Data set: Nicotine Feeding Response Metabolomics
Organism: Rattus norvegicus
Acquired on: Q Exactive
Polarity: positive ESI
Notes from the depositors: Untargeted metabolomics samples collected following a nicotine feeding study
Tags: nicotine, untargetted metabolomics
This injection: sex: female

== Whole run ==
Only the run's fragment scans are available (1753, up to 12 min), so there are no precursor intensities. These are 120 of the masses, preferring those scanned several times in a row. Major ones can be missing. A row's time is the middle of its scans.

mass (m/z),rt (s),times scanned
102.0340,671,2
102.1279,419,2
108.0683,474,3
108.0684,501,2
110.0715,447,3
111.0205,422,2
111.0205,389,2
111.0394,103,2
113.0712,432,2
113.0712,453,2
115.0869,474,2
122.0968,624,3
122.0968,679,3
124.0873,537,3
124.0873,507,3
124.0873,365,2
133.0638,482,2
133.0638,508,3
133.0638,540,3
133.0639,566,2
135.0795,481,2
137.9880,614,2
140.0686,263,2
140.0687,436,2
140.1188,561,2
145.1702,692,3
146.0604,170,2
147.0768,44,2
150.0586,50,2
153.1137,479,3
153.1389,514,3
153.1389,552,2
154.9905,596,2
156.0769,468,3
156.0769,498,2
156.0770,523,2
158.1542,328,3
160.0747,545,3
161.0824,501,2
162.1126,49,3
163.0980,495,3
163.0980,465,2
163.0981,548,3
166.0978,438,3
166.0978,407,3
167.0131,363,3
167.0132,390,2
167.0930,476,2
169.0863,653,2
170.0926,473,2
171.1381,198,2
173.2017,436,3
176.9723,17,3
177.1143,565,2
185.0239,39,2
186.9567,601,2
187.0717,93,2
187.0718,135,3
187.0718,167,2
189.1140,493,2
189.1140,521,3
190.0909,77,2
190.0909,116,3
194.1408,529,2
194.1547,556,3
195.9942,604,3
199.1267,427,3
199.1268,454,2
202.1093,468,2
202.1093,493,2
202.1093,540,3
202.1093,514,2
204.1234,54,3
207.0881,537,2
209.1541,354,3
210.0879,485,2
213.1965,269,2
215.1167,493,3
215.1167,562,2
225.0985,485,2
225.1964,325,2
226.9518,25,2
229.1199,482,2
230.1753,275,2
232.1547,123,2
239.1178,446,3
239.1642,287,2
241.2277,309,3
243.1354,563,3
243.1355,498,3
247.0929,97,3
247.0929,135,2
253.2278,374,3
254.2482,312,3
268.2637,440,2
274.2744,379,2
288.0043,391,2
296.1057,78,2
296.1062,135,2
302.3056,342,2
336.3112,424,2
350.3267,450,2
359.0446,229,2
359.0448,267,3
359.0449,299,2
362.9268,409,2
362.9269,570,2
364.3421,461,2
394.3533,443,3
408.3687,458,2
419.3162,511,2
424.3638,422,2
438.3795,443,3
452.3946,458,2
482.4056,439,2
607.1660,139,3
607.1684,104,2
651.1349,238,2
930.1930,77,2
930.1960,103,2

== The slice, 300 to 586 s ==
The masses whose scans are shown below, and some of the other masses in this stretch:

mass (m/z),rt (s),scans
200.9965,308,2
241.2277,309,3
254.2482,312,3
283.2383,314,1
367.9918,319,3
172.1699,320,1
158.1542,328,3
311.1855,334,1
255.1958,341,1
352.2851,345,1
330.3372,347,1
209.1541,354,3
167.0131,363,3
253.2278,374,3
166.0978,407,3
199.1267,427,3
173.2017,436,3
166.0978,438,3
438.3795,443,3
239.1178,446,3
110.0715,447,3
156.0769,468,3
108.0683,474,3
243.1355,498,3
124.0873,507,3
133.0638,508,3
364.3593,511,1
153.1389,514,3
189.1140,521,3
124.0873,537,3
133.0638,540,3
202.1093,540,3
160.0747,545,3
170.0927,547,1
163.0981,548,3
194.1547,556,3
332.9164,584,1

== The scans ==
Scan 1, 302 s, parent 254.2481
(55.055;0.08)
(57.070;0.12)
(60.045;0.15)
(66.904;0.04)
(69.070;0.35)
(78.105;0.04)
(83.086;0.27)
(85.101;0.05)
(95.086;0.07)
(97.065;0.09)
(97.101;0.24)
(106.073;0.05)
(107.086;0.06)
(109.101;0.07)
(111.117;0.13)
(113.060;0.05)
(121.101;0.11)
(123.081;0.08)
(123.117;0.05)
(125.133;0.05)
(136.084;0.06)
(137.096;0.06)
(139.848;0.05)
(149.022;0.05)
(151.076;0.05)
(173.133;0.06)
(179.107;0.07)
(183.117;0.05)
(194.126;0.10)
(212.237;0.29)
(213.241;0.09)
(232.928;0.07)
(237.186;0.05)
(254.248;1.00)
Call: Likely formula C16H31NO ([M+H]+, ion C16H32NO+).
Annotated peaks:
- 254.248 C16H32NO+ (precursor)
- 212.237 C14H30N+
- 137.096 C9H13O+
- 125.133 C9H17+
- 123.117 C9H15+
- 123.081 C8H11O+
- 121.101 C9H13+
- 111.117 C8H15+
- 109.101 C8H13+
- 107.086 C8H11+
- 97.101 C7H13+
- 97.065 C6H9O+
- 95.086 C7H11+
- 85.101 C6H13+
- 83.086 C6H11+
- 69.070 C5H9+
- 60.045 C2H6NO+
- 57.070 C4H9+
- 55.055 C4H7+
Ranked candidates for C16H31NO [M+H]+:
- 0.22 N-[(E)-tetradec-2-enyl]acetamide, CCCCCCCCCCCC=CCNC(C)=O
- 0.78 other

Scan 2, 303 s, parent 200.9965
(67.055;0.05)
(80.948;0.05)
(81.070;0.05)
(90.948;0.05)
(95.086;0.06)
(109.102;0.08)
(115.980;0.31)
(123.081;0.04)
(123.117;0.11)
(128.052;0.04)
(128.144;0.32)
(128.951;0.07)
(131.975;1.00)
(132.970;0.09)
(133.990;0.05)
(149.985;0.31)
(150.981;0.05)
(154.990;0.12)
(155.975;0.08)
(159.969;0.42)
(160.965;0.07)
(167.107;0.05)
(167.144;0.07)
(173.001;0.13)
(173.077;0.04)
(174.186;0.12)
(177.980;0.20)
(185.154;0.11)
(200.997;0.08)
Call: Likely inorganic or metal-containing ion.

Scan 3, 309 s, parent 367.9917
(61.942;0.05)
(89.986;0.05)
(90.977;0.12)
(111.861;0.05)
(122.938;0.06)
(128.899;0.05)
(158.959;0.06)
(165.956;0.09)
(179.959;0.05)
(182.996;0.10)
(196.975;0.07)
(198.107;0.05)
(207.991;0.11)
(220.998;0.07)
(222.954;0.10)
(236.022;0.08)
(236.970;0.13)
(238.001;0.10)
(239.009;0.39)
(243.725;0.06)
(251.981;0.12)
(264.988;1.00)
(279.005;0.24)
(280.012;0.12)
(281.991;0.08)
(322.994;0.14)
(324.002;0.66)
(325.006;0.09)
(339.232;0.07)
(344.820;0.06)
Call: Likely metal adduct ion.

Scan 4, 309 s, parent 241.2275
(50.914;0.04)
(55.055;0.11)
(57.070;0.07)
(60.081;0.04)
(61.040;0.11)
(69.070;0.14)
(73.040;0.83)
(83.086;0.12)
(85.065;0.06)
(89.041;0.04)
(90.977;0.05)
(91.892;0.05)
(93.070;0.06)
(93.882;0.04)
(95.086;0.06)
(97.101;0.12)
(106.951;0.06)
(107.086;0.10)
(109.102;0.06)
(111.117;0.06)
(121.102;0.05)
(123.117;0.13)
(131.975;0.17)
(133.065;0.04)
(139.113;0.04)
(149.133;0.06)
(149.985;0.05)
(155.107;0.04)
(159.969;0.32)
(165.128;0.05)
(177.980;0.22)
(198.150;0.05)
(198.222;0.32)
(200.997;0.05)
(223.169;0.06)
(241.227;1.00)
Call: Likely formula C14H28N2O ([M+H]+, ion C14H29N2O+).
Annotated peaks:
- 241.227 C14H29N2O+ (precursor)
- 198.222 C13H28N+
- 149.133 C11H17+
- 139.113 C9H15O+
- 123.117 C9H15+
- 121.102 C9H13+
- 111.117 C8H15+
- 109.102 C8H13+
- 107.086 C8H11+
- 97.101 C7H13+
- 95.086 C7H11+
- 93.070 C7H9+
- 85.065 C5H9O+
- 83.086 C6H11+
- 73.040 C2H5N2O+
- 69.070 C5H9+
- 60.081 C3H10N+
- 57.070 C4H9+
- 55.055 C4H7+
Ranked candidates for C14H28N2O [M+H]+:
- 0.08 5,5-dipentyl-1,3-diazinan-2-one, CCCCCC1(CCCCC)CNC(=O)NC1
- 0.08 4-undecylimidazolidin-2-one, CCCCCCCCCCCC1CNC(=O)N1
- 0.84 other

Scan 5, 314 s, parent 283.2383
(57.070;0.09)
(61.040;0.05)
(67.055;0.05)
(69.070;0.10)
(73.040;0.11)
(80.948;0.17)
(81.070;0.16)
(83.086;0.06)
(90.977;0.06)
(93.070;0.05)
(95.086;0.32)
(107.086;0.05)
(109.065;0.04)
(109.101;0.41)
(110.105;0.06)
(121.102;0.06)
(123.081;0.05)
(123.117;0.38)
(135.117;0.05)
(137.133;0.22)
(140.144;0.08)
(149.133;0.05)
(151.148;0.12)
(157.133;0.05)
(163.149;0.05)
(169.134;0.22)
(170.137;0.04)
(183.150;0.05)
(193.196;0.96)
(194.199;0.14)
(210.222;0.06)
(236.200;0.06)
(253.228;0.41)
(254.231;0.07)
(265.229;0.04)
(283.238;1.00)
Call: Ion formula probably C16H31N2O2+.
Annotated peaks:
- 283.238 C16H31N2O2+ (precursor)
- 265.229 C16H29N2O+
- 253.228 C15H29N2O+
- 210.222 C14H28N+
- 193.196 C14H25+
- 183.150 C10H19N2O+
- 169.134 C9H17N2O+
- 163.149 C12H19+
- 157.133 C8H17N2O+
- 151.148 C11H19+
- 149.133 C11H17+
- 140.144 C9H18N+
- 137.133 C10H17+
- 135.117 C10H15+
- 123.117 C9H15+
- 123.081 C8H11O+
- 121.102 C9H13+
- 109.101 C8H13+
- 109.065 C7H9O+
- 107.086 C8H11+
- 95.086 C7H11+
- 93.070 C7H9+
- 83.086 C6H11+
- 81.070 C6H9+
- 73.040 C2H5N2O+
- 69.070 C5H9+
- 67.055 C5H7+
- 57.070 C4H9+

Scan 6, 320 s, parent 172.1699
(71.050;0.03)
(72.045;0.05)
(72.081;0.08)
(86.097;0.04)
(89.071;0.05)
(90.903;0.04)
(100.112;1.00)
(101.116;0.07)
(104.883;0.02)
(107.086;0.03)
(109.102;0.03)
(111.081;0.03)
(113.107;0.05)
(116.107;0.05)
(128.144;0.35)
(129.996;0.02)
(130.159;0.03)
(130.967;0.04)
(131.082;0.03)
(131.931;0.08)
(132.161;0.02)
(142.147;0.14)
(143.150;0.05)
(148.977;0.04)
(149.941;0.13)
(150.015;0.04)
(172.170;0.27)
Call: Likely formula C10H21NO ([M+H]+, ion C10H22NO+).
Annotated peaks:
- 172.170 C10H22NO+ (precursor)
- 128.144 C8H18N+
- 116.107 C6H14NO+
- 100.112 C6H14N+
- 72.081 C4H10N+
- 72.045 C3H6NO+

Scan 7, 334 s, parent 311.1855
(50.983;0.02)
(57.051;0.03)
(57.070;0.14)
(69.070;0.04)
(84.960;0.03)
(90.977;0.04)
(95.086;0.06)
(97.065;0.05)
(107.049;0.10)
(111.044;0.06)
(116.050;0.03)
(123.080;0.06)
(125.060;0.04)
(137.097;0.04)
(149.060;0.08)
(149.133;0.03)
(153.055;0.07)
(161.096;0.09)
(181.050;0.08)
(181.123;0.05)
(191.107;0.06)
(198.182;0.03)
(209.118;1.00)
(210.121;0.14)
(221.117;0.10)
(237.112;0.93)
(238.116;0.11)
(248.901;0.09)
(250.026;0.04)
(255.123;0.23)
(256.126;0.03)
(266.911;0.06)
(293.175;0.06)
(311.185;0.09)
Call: Ion formula probably C17H27O5+.
Annotated peaks:
- 311.185 C17H27O5+ (precursor)
- 293.175 C17H25O4+
- 255.123 C13H19O5+
- 237.112 C13H17O4+
- 221.117 C13H17O3+
- 209.118 C12H17O3+
- 191.107 C12H15O2+
- 181.123 C11H17O2+
- 181.050 C9H9O4+
- 161.096 C11H13O+
- 153.055 C8H9O3+
- 149.060 C9H9O2+
- 123.080 C8H11O+
- 111.044 C6H7O2+
- 107.049 C7H7O+
- 97.065 C6H9O+
- 95.086 C7H11+
- 69.070 C5H9+
- 57.070 C4H9+

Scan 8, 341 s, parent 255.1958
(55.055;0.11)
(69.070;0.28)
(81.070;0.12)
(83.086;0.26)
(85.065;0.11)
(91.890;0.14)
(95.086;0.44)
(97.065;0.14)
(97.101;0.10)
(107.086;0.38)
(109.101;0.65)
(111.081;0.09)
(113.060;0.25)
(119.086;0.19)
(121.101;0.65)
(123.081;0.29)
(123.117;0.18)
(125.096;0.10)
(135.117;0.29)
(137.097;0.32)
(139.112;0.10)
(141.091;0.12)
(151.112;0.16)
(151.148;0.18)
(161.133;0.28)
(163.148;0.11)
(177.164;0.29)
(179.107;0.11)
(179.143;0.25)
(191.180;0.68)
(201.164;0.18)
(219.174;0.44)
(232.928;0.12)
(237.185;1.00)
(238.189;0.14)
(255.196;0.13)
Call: The ion is C15H27O3+.
Annotated peaks:
- 255.196 C15H27O3+ (precursor)
- 237.185 C15H25O2+
- 219.174 C15H23O+
- 201.164 C15H21+
- 191.180 C14H23+
- 179.143 C12H19O+
- 177.164 C13H21+
- 163.148 C12H19+
- 161.133 C12H17+
- 151.148 C11H19+
- 151.112 C10H15O+
- 141.091 C8H13O2+
- 139.112 C9H15O+
- 137.097 C9H13O+
- 135.117 C10H15+
- 125.096 C8H13O+
- 123.117 C9H15+
- 123.081 C8H11O+
- 121.101 C9H13+
- 119.086 C9H11+
- 113.060 C6H9O2+
- 111.081 C7H11O+
- 109.101 C8H13+
- 107.086 C8H11+
- 97.101 C7H13+
- 97.065 C6H9O+
- 95.086 C7H11+
- 85.065 C5H9O+
- 83.086 C6H11+
- 81.070 C6H9+
- 69.070 C5H9+
- 55.055 C4H7+

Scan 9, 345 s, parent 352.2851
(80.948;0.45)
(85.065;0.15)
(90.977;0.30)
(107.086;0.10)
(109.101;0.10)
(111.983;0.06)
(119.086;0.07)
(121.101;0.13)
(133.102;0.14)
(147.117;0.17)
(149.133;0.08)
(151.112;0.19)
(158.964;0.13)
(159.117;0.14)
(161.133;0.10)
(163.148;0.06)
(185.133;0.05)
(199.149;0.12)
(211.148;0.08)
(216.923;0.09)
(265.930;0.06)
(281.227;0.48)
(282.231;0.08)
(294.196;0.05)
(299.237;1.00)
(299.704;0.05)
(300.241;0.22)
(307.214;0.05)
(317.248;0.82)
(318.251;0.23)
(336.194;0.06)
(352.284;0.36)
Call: Likely formula C21H34O3 ([M+NH4]+, ion C21H38NO3+). Class: Steroids and steroid derivatives.
Annotated peaks:
- 352.284 C21H38NO3+ (precursor)
- 317.248 C21H33O2+
- 299.237 C21H31O+
- 281.227 C21H29+
- 185.133 C14H17+
- 163.148 C12H19+
- 161.133 C12H17+
- 159.117 C12H15+
- 151.112 C10H15O+
- 149.133 C11H17+
- 147.117 C11H15+
- 133.102 C10H13+
- 121.101 C9H13+
- 119.086 C9H11+
- 109.101 C8H13+
- 107.086 C8H11+
- 85.065 C5H9O+
Ranked candidates for C21H34O3 [M+NH4]+:
- 0.14 5alpha-pregnan-3alpha,11beta-diol-20-one, CC(=O)C1CCC2C3CCC4CC(O)CCC4(C)C3C(O)CC12C
- 0.10 CC(=O)C1CCC2C3CC(O)C4CC(O)CCC4(C)C3CCC12C
- 0.04 3alpha,12alpha-Dihydroxy-5beta-pregnan-20-one, CC(=O)C1CCC2C3CCC4CC(O)CCC4(C)C3CC(O)C12C
- 0.04 CC(=O)C1(O)CCC2C3CCC4CC(O)CCC4(C)C3CCC21C
- 0.68 other

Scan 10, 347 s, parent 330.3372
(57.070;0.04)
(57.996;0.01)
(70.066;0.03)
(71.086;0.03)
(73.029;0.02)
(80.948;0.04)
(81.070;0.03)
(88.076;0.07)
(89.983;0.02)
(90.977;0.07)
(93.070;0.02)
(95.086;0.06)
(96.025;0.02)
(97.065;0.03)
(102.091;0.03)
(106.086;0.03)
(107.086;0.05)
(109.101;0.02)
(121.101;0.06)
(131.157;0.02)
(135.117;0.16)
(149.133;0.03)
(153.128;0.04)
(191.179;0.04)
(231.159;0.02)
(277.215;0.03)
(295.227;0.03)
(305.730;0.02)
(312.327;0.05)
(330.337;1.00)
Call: The ion is C20H44NO2+.
Annotated peaks:
- 330.337 C20H44NO2+ (precursor)
- 312.327 C20H42NO+
- 153.128 C10H17O+
- 149.133 C11H17+
- 135.117 C10H15+
- 121.101 C9H13+
- 109.101 C8H13+
- 107.086 C8H11+
- 97.065 C6H9O+
- 95.086 C7H11+
- 93.070 C7H9+
- 81.070 C6H9+
- 73.029 C3H5O2+
- 71.086 C5H11+
- 57.070 C4H9+

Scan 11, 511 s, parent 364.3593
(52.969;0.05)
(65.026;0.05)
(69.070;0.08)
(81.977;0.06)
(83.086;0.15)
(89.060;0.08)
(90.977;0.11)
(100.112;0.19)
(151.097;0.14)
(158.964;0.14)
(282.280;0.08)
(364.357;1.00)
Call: The ion is C24H46NO+. A better scan would help confirm this.

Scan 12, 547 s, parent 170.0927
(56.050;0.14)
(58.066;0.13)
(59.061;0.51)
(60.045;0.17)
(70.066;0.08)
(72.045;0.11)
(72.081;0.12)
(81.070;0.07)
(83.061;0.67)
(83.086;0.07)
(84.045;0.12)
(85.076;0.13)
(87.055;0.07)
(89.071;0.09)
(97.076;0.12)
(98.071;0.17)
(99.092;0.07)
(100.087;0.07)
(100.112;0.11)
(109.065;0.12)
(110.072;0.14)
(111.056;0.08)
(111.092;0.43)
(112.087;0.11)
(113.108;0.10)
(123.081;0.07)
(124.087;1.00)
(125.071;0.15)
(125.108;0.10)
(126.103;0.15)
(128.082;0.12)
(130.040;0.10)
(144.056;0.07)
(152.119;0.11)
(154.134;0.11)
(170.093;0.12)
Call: Likely formula C7H11N3O2 ([M+H]+, ion C7H12N3O2+).
Annotated peaks:
- 170.093 C7H12N3O2+ (precursor)
- 128.082 C5H10N3O+
- 126.103 C6H12N3+
- 125.071 C6H9N2O+
- 124.087 C6H10N3+
- 112.087 C5H10N3+
- 111.092 C6H11N2+
- 111.056 C5H7N2O+
- 110.072 C5H8N3+
- 100.087 C4H10N3+
- 99.092 C5H11N2+
- 98.071 C4H8N3+
- 97.076 C5H9N2+
- 89.071 C3H9N2O+
- 87.055 C3H7N2O+
- 85.076 C4H9N2+
- 84.045 C4H6NO+
- 83.086 C6H11+
- 83.061 C4H7N2+
- 81.070 C6H9+
- 72.081 C4H10N+
- 72.045 C3H6NO+
- 70.066 C4H8N+
- 60.045 C2H6NO+
- 59.061 C2H7N2+
- 58.066 C3H8N+
- 56.050 C3H6N+
Ranked candidates:
- 0.06 1-Methyl-L-histidine, Cn1cnc(CC(N)C(=O)O)c1 as [M+H]+
- 0.06 3-methylhistidine, C[n+]1c[nH]cc1CC(N)C(=O)O as [M+H]+
- 0.04 2-(1H-imidazol-5-ylmethylamino)propanoic acid, CC(NCc1cnc[nH]1)C(=O)O as [M+H]+
- 0.84 other

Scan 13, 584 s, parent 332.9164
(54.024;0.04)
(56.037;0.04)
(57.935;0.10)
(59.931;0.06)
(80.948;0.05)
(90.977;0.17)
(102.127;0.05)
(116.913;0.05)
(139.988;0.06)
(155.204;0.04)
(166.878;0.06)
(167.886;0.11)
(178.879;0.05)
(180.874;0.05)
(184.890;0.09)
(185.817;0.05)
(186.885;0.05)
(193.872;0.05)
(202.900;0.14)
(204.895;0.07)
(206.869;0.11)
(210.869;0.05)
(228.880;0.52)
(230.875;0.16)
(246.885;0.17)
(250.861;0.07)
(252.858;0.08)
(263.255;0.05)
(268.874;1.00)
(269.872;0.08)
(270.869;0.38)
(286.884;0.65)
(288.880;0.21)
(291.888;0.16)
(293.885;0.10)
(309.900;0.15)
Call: Likely inorganic or metal-containing ion.

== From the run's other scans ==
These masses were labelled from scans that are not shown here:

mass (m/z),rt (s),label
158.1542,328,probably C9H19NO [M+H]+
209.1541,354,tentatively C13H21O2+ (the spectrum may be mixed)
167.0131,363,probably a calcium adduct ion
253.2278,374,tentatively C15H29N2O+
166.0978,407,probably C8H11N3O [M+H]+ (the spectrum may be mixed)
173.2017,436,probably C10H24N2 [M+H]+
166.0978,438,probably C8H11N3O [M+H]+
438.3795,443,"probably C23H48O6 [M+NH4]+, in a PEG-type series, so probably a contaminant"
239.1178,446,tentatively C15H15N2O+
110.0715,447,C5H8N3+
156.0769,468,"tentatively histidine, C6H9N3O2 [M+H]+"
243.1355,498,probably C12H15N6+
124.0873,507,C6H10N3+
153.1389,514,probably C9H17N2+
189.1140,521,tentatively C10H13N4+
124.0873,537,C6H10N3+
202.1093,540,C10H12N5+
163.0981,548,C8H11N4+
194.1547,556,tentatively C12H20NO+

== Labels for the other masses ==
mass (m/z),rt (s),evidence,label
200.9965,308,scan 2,probably an inorganic or metal-containing ion
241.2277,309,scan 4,probably C14H28N2O [M+H]+
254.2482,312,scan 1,probably C16H31NO [M+H]+
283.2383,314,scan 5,tentatively C16H31N2O2+
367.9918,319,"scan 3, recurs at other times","probably a metal adduct ion (perhaps background, or a peak's tail)"
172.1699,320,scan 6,probably C10H21NO [M+H]+
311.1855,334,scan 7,tentatively C17H27O5+
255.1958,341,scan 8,C15H27O3+
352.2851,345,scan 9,probably C21H34O3 [M+NH4]+
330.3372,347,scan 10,C20H44NO2+
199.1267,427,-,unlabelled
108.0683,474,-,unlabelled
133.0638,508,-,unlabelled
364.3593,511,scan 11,probably C24H46NO+
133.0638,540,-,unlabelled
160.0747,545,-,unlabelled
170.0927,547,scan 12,probably C7H11N3O2 [M+H]+
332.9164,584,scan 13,probably an inorganic or metal-containing ion